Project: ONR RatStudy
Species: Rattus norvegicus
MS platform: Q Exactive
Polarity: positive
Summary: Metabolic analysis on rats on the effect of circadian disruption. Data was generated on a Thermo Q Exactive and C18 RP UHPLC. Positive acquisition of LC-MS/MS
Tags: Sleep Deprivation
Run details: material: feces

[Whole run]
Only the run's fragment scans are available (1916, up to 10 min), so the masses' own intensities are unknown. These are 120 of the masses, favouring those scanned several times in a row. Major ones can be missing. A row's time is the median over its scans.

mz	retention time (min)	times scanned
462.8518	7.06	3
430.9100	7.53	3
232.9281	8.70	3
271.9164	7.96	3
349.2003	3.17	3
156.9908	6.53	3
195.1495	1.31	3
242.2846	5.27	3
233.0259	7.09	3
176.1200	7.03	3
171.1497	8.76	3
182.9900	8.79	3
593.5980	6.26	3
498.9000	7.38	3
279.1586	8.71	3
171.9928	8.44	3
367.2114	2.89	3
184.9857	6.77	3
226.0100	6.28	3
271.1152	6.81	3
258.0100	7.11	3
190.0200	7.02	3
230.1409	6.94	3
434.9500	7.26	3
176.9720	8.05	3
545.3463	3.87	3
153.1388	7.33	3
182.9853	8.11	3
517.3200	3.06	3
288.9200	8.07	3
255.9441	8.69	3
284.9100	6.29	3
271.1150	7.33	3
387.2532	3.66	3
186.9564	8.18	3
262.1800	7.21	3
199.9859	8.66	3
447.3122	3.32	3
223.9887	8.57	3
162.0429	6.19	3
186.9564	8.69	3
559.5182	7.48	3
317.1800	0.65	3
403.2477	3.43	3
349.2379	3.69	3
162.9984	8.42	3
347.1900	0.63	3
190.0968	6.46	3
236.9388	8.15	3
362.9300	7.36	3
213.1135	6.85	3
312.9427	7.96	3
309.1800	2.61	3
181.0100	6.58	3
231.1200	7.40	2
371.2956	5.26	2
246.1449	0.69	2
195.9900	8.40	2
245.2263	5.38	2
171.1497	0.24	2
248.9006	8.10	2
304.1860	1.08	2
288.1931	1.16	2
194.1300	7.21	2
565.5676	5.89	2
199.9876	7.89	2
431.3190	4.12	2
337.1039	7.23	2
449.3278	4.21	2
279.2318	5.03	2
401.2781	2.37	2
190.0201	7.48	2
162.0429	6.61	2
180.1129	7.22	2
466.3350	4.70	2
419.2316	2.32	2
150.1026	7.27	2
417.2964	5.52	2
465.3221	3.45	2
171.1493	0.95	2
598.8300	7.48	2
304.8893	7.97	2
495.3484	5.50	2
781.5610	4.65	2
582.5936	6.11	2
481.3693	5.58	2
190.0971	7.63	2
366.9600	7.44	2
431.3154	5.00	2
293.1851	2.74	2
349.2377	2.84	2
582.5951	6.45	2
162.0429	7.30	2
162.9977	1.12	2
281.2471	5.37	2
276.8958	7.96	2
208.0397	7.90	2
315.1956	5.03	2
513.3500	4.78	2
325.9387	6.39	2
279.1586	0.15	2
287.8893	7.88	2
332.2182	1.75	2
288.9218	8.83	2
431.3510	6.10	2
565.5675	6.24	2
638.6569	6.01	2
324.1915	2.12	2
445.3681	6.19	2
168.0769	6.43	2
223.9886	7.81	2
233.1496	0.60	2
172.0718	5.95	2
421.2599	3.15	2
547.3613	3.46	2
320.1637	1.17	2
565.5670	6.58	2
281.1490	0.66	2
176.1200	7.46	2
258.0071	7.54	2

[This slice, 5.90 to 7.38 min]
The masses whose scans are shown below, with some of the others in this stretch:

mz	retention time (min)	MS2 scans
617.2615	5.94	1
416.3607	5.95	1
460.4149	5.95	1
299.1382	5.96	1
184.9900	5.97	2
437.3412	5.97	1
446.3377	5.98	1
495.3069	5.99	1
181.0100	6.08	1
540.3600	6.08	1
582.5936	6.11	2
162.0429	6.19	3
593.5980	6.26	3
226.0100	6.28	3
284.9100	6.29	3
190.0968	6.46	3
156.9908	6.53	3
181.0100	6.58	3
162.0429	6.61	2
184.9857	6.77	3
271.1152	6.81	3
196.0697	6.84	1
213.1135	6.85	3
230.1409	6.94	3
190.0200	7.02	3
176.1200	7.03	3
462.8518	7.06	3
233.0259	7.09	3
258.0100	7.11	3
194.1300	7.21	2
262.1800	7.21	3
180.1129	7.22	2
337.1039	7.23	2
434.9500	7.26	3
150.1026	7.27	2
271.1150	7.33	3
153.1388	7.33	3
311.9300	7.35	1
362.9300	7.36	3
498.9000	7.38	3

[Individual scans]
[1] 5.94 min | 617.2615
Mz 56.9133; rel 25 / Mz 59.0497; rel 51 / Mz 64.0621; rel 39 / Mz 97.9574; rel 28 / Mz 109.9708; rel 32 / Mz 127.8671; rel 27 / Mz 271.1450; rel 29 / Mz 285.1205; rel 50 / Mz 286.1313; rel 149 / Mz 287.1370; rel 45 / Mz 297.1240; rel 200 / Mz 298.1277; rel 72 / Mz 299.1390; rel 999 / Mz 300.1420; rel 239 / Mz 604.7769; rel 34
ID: Fragments: 299.1390 C17H19N2O3+, 297.1240 C17H17N2O3+, 285.1205 C11H17N4O5+, 59.0497 C3H7O+. Best ion formula, uncertain: C33H37N4O8+. Estimated probability 0.70. Likely class: Tetrapyrroles and derivatives.

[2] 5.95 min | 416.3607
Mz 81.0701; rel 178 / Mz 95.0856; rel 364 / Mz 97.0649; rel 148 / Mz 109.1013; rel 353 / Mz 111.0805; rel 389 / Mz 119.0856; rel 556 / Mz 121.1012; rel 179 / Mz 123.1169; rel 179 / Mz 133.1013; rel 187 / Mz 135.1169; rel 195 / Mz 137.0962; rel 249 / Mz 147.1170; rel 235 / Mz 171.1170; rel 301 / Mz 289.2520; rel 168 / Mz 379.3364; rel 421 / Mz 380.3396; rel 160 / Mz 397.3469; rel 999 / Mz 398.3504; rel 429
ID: Best ion formula, uncertain: C28H47O2+. What was isolated is the M+1 isotope of that ion. Estimated probability 0.83.

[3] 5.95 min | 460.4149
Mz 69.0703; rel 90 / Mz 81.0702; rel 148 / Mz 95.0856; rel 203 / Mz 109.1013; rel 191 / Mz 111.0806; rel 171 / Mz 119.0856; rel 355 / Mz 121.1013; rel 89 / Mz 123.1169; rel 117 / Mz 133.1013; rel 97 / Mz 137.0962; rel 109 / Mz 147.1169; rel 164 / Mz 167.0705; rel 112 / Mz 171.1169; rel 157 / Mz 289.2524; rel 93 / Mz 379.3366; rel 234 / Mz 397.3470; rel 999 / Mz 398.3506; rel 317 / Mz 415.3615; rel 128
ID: Peaks explained: 397.3470 C28H45O+, 379.3366 C28H43+, 119.0856 C9H11+, 95.0856 C7H11+. C30H54NO2+; most likely C30H50O2 as [M+NH4]+. No structure assigned. Estimated probability 0.77.

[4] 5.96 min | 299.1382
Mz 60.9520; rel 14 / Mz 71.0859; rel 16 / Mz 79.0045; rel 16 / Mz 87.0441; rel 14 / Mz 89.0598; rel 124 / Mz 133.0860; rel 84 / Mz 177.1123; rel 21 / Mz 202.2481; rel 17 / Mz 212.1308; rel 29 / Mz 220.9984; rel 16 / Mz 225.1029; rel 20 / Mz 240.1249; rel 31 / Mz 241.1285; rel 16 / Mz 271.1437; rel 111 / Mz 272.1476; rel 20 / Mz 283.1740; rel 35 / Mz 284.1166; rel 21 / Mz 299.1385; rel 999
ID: Losses from the precursor: CO to 271.1437. Fragment formulas: 271.1437 C16H19N2O2+, 225.1029 C14H13N2O+, 87.0441 C4H7O2+, 71.0859 C5H11+. Best ion formula, uncertain: C17H19N2O3+. Estimated probability 0.82.

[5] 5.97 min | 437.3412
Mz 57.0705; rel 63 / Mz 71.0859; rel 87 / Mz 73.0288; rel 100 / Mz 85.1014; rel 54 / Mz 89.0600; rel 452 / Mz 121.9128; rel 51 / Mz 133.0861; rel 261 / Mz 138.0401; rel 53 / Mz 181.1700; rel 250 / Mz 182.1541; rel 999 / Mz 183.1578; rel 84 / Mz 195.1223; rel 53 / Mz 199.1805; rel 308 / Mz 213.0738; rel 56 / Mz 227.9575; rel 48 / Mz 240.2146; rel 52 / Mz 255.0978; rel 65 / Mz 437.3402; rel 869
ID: Best ion formula, uncertain: C28H46NaO2+. Another ion of the same compound would help confirm this. Much of the strong signal is not assigned to this ion.

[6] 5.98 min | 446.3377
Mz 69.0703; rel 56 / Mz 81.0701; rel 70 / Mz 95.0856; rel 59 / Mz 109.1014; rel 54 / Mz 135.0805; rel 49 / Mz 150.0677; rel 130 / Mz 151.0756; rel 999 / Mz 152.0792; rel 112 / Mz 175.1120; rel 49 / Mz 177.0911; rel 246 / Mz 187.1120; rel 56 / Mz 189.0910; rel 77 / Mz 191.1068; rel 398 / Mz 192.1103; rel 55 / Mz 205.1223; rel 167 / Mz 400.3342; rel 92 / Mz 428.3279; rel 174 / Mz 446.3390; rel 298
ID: Losses from the precursor: H2O to 428.3279. Formula candidates: C26H44N3O3+ 0.83; C24H49NO4P+ 0.16. Top candidate: [M+H]+ of C26H43N3O3. If C26H44N3O3+: assigned product ions: 191.1068 C12H15O2+, 151.0756 C9H11O2+. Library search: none.

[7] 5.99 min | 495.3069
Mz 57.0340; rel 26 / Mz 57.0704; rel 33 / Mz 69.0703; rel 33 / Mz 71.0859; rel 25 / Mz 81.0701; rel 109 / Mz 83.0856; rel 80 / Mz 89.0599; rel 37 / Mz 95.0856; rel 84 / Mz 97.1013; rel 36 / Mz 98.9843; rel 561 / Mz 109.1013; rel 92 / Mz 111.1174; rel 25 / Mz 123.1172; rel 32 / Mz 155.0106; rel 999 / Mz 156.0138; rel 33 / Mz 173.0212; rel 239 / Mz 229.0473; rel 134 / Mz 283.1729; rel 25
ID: Fragments: 229.0473 C6H14O7P+, 173.0212 C3H10O6P+, 155.0106 C3H8O5P+, 109.1013 C8H13+, 98.9843 H4O4P+, 81.0701 C6H9+. C24H48O8P+; most likely C24H47O8P as [M+H]+. No structure assigned. Estimated probability 0.99. Likely class: Glycerophospholipids.

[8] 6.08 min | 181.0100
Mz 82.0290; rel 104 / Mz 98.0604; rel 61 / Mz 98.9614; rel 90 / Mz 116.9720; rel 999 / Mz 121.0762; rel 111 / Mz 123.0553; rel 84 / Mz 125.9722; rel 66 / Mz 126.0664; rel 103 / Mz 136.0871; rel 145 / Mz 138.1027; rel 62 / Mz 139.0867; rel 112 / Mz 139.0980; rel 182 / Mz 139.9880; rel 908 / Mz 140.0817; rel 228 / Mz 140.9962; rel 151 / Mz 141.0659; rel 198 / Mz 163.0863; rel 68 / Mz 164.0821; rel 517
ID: Formula: undetermined. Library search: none.

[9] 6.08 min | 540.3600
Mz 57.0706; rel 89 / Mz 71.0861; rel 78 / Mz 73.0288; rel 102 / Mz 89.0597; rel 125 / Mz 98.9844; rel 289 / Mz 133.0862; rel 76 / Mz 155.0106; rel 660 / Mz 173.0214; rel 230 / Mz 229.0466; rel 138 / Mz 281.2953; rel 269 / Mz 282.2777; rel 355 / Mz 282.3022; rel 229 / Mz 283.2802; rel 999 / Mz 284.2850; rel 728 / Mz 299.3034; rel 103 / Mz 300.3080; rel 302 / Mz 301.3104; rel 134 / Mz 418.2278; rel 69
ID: Small ions: 89.0597 C4H9O2+, 73.0288 C3H5O2+, 71.0861 C5H11+, 57.0706 C4H9+. Formula: undetermined. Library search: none.

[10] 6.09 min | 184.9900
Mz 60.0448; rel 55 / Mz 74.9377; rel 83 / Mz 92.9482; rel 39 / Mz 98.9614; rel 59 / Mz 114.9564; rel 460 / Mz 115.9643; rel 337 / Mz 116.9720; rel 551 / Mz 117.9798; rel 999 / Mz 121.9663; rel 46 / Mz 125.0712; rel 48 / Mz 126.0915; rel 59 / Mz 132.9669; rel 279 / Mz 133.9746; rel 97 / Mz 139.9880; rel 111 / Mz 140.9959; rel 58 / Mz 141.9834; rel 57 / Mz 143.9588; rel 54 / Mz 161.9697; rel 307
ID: Reads as inorganic or metal-containing ion. Estimated probability 0.80.

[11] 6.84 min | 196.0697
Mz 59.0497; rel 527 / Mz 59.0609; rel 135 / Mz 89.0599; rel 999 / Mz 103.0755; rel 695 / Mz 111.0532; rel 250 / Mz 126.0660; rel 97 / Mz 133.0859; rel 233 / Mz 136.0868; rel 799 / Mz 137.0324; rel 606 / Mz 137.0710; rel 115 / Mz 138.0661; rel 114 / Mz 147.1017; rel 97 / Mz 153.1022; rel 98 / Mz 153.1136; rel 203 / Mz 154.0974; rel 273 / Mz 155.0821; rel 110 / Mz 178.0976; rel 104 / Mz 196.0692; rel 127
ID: Small ions: 138.0661 C6H8N3O+, 136.0868 C7H10N3+, 89.0599 C4H9O2+, 59.0609 C2H7N2+, 59.0497 C3H7O+. Possible markers: 89.0599 (polyethylene glycol unit). Formula: undetermined. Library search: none.

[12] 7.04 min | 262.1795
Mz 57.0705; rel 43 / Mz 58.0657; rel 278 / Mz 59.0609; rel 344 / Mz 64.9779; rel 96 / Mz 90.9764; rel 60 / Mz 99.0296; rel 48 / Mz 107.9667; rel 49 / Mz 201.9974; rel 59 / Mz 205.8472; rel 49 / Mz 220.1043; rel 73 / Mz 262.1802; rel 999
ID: Best ion formula, uncertain: C16H24NO2+. This scan alone may not settle the call.

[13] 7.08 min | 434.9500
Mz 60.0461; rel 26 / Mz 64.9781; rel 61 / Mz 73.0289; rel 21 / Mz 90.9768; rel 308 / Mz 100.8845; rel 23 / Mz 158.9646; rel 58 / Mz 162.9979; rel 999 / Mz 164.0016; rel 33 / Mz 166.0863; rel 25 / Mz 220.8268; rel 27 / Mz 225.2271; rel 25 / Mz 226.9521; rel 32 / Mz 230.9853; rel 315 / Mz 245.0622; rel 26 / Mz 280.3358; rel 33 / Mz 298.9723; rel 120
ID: Reads as inorganic or metal-containing ion. Estimated probability 0.80.

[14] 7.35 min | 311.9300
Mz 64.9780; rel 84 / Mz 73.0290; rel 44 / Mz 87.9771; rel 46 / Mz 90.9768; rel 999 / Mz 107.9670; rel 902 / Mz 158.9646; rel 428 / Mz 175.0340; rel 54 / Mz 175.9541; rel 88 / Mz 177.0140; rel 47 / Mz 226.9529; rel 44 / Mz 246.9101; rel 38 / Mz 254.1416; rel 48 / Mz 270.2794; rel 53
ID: Reads as inorganic or metal-containing ion. Estimated probability 0.80.

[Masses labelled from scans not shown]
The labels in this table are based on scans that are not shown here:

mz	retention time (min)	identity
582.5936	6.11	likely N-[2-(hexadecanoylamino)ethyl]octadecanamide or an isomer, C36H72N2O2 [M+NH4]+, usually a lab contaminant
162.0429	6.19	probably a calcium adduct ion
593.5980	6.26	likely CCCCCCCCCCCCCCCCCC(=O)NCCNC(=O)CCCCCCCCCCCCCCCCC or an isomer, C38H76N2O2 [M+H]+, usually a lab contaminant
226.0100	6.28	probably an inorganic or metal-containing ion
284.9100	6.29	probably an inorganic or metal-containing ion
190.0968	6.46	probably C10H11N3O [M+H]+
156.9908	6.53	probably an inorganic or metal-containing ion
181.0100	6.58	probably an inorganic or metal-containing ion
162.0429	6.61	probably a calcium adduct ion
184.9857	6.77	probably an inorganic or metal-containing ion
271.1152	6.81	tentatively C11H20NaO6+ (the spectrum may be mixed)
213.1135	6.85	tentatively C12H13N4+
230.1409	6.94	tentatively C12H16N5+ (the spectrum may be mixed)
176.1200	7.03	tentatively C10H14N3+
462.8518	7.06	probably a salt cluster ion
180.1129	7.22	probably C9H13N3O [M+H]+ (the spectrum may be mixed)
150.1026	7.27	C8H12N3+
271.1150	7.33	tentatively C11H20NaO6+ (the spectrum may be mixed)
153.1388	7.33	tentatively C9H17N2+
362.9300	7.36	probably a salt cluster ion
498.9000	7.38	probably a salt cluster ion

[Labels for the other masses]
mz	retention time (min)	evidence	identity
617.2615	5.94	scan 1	tentatively C33H37N4O8+
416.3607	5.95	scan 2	perhaps an isotope peak of C28H47O2+
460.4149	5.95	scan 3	probably C30H50O2 [M+NH4]+
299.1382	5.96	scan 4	tentatively C17H19N2O3+
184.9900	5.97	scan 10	probably an inorganic or metal-containing ion
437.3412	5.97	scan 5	tentatively C28H46NaO2+ (the spectrum may be mixed)
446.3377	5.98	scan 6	unlabelled
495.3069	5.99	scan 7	probably C24H47O8P [M+H]+
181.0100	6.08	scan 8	unlabelled
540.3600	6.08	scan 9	unlabelled
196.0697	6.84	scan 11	unlabelled
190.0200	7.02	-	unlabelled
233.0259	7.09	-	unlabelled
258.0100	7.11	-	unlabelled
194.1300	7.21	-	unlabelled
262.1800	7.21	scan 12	tentatively C16H24NO2+
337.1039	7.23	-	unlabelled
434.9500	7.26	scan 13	probably an inorganic or metal-containing ion
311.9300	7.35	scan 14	probably an inorganic or metal-containing ion